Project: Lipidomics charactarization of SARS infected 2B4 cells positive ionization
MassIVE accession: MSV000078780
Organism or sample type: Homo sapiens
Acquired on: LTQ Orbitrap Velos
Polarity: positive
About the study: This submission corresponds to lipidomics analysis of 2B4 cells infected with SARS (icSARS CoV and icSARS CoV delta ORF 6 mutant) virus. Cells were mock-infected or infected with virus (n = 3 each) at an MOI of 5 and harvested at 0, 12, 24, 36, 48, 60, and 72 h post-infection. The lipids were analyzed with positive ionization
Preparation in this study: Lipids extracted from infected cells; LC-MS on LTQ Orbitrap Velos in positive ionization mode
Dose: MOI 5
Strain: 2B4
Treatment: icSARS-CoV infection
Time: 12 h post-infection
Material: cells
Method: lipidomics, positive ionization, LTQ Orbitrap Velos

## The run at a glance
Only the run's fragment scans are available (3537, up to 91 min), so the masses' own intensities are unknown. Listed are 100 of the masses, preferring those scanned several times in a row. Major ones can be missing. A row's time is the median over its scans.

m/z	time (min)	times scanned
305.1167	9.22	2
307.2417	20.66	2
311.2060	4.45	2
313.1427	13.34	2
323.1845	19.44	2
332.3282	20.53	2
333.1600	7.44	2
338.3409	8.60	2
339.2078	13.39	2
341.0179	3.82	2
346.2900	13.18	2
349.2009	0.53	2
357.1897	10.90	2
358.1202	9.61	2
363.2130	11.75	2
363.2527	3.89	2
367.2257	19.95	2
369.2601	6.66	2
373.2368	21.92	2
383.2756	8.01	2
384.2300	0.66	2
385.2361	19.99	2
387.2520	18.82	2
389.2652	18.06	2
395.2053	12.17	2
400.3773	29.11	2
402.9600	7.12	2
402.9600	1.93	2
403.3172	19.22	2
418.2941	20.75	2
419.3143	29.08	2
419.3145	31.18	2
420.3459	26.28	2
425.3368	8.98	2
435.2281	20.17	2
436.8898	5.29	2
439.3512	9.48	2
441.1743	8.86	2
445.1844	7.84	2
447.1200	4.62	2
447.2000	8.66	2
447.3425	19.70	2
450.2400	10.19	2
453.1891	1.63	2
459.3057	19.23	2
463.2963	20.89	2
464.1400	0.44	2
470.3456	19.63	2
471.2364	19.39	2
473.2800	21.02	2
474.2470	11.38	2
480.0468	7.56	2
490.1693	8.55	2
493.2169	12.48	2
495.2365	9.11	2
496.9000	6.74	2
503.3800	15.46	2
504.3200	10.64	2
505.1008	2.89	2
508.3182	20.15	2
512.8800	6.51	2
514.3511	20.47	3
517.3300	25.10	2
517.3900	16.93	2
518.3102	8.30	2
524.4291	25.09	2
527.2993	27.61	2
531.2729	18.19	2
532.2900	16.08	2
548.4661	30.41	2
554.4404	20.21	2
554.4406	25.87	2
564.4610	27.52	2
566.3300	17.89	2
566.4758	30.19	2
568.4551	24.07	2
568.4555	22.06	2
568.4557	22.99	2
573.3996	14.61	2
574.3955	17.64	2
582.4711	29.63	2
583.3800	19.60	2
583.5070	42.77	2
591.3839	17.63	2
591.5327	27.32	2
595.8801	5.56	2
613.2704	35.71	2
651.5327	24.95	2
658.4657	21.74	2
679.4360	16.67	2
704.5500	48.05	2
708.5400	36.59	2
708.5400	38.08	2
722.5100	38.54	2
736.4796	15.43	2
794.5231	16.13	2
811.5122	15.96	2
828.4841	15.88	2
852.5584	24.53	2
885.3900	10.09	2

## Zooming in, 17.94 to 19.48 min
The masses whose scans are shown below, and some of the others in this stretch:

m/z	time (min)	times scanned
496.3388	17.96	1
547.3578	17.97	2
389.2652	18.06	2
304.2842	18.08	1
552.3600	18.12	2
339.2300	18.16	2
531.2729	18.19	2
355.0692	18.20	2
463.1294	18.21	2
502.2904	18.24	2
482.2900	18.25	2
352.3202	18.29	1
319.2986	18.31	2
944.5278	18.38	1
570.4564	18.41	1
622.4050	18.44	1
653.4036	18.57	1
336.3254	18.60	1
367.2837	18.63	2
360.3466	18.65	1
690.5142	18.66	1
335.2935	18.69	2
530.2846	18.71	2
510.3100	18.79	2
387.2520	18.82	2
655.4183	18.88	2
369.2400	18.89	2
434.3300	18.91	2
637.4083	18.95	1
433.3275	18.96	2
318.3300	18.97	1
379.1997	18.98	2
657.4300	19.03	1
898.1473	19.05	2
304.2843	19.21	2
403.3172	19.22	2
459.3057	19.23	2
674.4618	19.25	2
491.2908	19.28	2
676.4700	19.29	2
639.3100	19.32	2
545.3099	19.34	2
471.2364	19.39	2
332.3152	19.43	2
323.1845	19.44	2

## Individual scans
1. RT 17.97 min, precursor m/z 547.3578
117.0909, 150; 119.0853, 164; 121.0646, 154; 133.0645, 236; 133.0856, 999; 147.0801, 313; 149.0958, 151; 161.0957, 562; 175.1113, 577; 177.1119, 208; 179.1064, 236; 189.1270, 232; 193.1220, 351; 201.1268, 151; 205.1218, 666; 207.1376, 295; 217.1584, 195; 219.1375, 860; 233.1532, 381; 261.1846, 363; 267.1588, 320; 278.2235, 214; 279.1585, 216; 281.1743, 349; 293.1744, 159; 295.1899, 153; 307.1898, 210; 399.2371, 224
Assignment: By mass alone: 119.0853 C9H11+. Candidate ion formulas, none certain: C32H51O7+, score 0.20.

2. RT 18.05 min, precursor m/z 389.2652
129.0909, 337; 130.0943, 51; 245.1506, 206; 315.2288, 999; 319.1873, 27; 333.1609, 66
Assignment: Candidate ion formulas, none certain: C19H37N2O6+, score 0.09; C22H38NaO4+, score 0.08.

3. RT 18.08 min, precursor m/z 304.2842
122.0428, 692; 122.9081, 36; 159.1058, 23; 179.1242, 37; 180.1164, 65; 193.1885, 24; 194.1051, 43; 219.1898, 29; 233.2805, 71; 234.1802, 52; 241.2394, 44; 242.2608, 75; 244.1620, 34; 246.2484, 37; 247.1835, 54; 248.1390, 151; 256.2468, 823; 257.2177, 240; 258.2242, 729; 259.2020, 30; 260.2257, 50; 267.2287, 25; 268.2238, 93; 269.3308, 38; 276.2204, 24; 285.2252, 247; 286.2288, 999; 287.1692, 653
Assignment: Tentative composition C17H38NO3+. A better scan would help confirm this. Some main peaks are unassigned, so the spectrum may be mixed.

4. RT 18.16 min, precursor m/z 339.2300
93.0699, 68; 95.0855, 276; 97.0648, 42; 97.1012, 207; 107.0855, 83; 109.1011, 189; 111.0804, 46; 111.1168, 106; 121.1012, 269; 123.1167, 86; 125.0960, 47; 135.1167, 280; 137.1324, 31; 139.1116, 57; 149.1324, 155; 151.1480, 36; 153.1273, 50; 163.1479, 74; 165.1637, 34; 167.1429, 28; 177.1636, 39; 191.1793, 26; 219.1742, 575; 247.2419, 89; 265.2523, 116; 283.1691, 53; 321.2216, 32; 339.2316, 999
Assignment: The ion is C23H31O2+.
Peaks: 93.0699 C7H9+; 95.0855 C7H11+; 97.0648 C6H9O+; 97.1012 C7H13+; 107.0855 C8H11+; 109.1011 C8H13+; 111.0804 C7H11O+; 111.1168 C8H15+; 121.1012 C9H13+; 123.1167 C9H15+; 125.0960 C8H13O+; 135.1167 C10H15+; 137.1324 C10H17+; 139.1116 C9H15O+; 149.1324 C11H17+; 151.1480 C11H19+; 153.1273 C10H17O+; 163.1479 C12H19+; 165.1637 C12H21+; 167.1429 C11H19O+; 177.1636 C13H21+; 191.1793 C14H23+; 219.1742 C15H23O+; 283.1691 C19H23O2+; 321.2216 C23H29O+; 339.2316 C23H31O2+ precursor

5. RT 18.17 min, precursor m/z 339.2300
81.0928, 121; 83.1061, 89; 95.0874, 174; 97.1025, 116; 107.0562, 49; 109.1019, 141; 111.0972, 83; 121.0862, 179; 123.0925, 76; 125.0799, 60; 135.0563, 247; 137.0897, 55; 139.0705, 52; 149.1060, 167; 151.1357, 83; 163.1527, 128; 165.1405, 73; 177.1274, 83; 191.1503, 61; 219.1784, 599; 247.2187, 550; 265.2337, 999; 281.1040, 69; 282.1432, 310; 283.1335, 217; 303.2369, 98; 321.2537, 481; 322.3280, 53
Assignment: The ion is C23H31O2+. A better scan would help confirm this. Some main peaks are unassigned, so the spectrum may be mixed.

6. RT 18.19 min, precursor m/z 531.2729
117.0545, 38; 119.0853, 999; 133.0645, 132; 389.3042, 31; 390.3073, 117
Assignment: By mass alone: 119.0853 C9H11+. Candidate ion formulas, none certain: C24H44NaO11+, score 0.16.

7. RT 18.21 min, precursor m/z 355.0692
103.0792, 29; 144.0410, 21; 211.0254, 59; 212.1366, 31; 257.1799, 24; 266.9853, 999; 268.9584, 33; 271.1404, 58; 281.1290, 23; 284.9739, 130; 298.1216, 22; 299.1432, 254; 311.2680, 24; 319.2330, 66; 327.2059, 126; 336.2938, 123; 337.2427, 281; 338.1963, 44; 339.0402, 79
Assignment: Likely siloxane background ion. A better scan would help confirm this.

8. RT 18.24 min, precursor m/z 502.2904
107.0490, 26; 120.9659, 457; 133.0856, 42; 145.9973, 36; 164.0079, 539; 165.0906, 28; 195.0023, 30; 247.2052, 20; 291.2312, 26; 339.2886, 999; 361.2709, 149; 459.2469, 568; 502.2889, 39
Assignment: Level 3: C23H46NO7P | [M+Na]+ | LPE 18:1 or isomer. Double-bond position and branching are not determined. (lysophosphatidylethanolamine).
Peaks: 145.9973 C2H6NNaO3P+; 164.0079 C2H8NNaO4P+; 195.0023 C3H9NaO6P+; 361.2709 C21H38NaO3+; 459.2469 C21H41NaO7P+; 502.2889 C23H46NNaO7P+ precursor

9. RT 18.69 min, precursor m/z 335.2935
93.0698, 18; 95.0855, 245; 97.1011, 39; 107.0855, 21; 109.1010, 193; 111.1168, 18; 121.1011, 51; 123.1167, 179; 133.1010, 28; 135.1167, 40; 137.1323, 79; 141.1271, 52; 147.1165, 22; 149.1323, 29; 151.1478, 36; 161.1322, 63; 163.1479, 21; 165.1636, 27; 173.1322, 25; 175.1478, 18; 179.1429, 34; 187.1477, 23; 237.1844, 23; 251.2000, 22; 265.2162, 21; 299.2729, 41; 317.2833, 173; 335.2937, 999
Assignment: Ion C22H39O2+, likely [M+H]+ of C22H38O2; structure open. Class: Fatty Acyls.
Peaks: 93.0698 C7H9+; 95.0855 C7H11+; 97.1011 C7H13+; 107.0855 C8H11+; 109.1010 C8H13+; 111.1168 C8H15+; 121.1011 C9H13+; 123.1167 C9H15+; 133.1010 C10H13+; 135.1167 C10H15+; 137.1323 C10H17+; 141.1271 C9H17O+; 147.1165 C11H15+; 149.1323 C11H17+; 151.1478 C11H19+; 161.1322 C12H17+; 163.1479 C12H19+; 165.1636 C12H21+; 173.1322 C13H17+; 175.1478 C13H19+; 179.1429 C12H19O+; 237.1844 C15H25O2+; 251.2000 C16H27O2+; 265.2162 C17H29O2+; 299.2729 C22H35+; 317.2833 C22H37O+; 335.2937 C22H39O2+ precursor

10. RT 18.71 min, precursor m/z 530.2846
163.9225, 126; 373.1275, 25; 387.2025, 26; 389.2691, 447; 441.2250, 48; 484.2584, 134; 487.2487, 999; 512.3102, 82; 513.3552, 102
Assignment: The ion is C24H46NNaO8P+. A better scan would help confirm this. Some main peaks are unassigned, so the spectrum may be mixed.

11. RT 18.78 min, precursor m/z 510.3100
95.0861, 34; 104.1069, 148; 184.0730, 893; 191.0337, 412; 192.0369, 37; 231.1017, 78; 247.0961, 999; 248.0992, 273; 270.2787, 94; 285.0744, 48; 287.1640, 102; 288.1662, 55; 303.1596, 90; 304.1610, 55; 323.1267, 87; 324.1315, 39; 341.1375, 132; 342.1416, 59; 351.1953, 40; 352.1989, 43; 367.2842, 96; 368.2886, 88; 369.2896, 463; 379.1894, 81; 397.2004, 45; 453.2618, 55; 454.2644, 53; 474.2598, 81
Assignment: Neutral losses: C2H8NO4P to 369.2896. By mass alone: 104.1069 C5H14NO+.

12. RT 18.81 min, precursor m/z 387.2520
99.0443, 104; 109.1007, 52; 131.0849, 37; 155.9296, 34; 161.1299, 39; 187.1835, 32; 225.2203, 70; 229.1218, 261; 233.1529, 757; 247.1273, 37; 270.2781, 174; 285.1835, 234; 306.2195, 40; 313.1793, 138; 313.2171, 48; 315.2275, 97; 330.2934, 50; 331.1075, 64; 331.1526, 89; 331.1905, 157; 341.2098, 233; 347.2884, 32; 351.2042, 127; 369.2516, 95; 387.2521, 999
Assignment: Tentative composition C24H35O4+.
Peaks: 99.0443 C5H7O2+; 109.1007 C8H13+; 131.0849 C10H11+; 225.2203 C15H29O+; 229.1218 C15H17O2+; 233.1529 C15H21O2+; 285.1835 C19H25O2+; 313.1793 C20H25O3+; 313.2171 C21H29O2+; 331.1905 C20H27O4+; 341.2098 C22H29O3+; 387.2521 C24H35O4+ precursor

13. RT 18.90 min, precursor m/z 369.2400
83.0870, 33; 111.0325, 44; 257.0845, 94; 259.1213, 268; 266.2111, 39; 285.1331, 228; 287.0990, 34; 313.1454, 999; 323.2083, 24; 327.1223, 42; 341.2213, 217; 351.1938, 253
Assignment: The ion is C24H33O3+. A better scan would help confirm this. Some main peaks are unassigned, so the spectrum may be mixed.

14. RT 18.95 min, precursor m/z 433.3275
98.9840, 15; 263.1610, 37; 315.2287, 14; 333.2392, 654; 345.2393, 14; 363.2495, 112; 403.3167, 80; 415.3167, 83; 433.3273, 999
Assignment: Neutral losses: H2O to 415.3167, CH2O to 403.3167. Candidate ion formulas, none certain: C22H45N2O6+, score 0.35; C25H46NaO4+, score 0.26.

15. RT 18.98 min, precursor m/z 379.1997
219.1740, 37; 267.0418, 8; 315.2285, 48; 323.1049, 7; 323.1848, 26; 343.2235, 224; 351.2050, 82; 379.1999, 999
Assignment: Tentative composition C20H33ClNaO3+.
Peaks: 219.1740 C15H23O+; 315.2285 C19H32NaO2+; 343.2235 C20H32NaO3+; 351.2050 C19H33ClNaO2+; 379.1999 C20H33ClNaO3+ precursor

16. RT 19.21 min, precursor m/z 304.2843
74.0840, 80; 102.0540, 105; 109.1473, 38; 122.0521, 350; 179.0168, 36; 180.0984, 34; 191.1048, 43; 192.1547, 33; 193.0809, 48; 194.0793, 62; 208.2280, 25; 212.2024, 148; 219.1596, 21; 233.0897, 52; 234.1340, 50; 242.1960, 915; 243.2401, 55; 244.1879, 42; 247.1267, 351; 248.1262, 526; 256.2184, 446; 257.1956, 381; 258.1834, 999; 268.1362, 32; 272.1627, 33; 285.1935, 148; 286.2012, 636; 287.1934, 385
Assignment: The ion is C17H38NO3+. A better scan would help confirm this. Some main peaks are unassigned, so the spectrum may be mixed.

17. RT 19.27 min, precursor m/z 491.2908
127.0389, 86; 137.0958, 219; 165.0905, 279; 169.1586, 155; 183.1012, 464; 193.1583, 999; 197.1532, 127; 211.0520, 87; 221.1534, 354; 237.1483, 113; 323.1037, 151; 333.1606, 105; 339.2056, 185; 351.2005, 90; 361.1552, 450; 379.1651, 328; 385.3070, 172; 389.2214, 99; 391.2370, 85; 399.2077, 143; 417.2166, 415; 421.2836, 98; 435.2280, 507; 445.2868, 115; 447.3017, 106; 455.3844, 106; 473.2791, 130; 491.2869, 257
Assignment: Neutral losses: H2O to 473.2791, CO2 to 447.3017, CH2O2 to 445.2868, C4H8 to 435.2280. Candidate ion formulas, none certain: C30H39N2O4+, score 0.52; C28H44O5P+, score 0.32; C29H44ClO4+, score 0.12. If right, neutral C30H38N2O4, [M+H]+. If C30H39N2O4+: fragment formulas: 473.2791 C30H37N2O3+, 447.3017 C29H39N2O2+, 445.2868 C29H37N2O2+, 435.2280 C26H31N2O4+, 421.2836 C27H37N2O2+, 417.2166 C26H29N2O3+, 391.2370 C25H31N2O2+, 389.2214 C25H29N2O2+, 379.1651 C22H23N2O4+, 361.1552 C22H21N2O3+, 339.2056 C21H27N2O2+, 333.1606 C21H21N2O2+, 323.1037 C18H15N2O4+, 237.1483 C14H21O3+, 221.1534 C14H21O2+, 197.1532 C12H21O2+, 193.1583 C13H21O+, 183.1012 C10H15O3+, 169.1586 C11H21O+, 165.0905 C10H13O2+, 137.0958 C9H13O+, 127.0389 C6H7O3+.

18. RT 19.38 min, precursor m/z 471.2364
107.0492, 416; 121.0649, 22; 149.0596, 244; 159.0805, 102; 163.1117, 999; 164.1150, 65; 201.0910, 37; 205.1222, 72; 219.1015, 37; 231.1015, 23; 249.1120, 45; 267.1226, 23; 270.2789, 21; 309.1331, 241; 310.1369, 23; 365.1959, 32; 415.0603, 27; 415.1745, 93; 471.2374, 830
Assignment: Ion C27H35O7+, likely [M+H]+ of C27H34O7; structure open.
Candidates for C27H34O7 [M+H]+, with the chance of each: CC(C)(C)c1cc(CCC(=O)OCC2(COC(=O)CCc3ccc(O)cc3)COC2)ccc1O (in silico), p=17%; none of these, p=83%
Peaks: 107.0492 C7H7O+; 149.0596 C9H9O2+; 159.0805 C11H11O+; 163.1117 C11H15O+; 205.1222 C13H17O2+; 249.1120 C14H17O4+; 309.1331 C16H21O6+; 415.1745 C23H27O7+; 471.2374 C27H35O7+ precursor

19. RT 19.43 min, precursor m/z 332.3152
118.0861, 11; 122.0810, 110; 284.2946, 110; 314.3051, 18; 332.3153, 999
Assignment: Tentative composition C19H42NO3+.
Peaks: 118.0861 C5H12NO2+; 122.0810 C4H12NO3+; 284.2946 C18H38NO+; 314.3051 C19H40NO2+; 332.3153 C19H42NO3+ precursor

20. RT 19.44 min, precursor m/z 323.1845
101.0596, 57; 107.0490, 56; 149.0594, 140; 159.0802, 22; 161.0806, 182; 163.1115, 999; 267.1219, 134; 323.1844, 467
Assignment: Tentative composition C18H27O5+.
Candidates for C18H26O5 [M+H]+, with the chance of each: CC(C)(C)c1cc(CCC(=O)OCC2(CO)COC2)ccc1O (in silico), p=14%; none of these, p=86%
Peaks: 101.0596 C5H9O2+; 107.0490 C7H7O+; 149.0594 C9H9O2+; 161.0806 C7H13O4+; 163.1115 C11H15O+; 267.1219 C14H19O5+; 323.1844 C18H27O5+ precursor

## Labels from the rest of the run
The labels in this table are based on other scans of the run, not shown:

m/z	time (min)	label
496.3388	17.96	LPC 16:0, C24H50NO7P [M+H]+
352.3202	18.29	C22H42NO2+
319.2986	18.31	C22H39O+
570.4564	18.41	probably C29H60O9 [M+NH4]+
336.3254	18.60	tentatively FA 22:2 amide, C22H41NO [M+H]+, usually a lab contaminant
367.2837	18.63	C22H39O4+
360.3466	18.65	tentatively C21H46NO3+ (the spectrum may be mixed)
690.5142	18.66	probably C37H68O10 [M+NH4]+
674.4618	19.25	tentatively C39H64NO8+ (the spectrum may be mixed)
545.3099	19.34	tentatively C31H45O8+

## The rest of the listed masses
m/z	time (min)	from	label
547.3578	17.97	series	likely an ethoxylated polymer, in a series 44.026 Da apart in neutral mass
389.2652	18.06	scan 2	unassigned
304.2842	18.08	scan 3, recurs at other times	tentatively C17H38NO3+ (the spectrum may be mixed) (perhaps background, or a peak's tail)
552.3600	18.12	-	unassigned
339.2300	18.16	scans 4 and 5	C23H31O2+
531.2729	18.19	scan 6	unassigned
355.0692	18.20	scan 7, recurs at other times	probably a siloxane background ion (perhaps background, or a peak's tail)
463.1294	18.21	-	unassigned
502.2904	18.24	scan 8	tentatively LPE 18:1 or an isomer, C23H46NO7P [M+Na]+
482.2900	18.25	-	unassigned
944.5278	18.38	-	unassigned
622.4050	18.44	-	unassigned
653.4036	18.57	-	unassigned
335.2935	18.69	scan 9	probably C22H38O2 [M+H]+
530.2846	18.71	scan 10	probably C24H46NNaO8P+ (the spectrum may be mixed)
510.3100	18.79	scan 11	unassigned
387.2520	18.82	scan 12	tentatively C24H35O4+
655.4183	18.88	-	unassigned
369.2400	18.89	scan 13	probably C24H33O3+ (the spectrum may be mixed)
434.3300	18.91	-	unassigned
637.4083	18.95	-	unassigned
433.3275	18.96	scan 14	unassigned
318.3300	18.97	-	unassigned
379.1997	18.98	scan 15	tentatively C20H33ClNaO3+
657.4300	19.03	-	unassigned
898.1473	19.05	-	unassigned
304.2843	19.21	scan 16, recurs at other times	probably C17H38NO3+ (the spectrum may be mixed) (perhaps background, or a peak's tail)
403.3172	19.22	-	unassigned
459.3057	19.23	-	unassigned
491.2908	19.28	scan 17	unassigned
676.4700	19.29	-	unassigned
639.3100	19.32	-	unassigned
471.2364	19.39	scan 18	probably C27H34O7 [M+H]+
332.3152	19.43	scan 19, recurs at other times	tentatively C19H42NO3+ (perhaps background, or a peak's tail)
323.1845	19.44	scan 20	tentatively C18H27O5+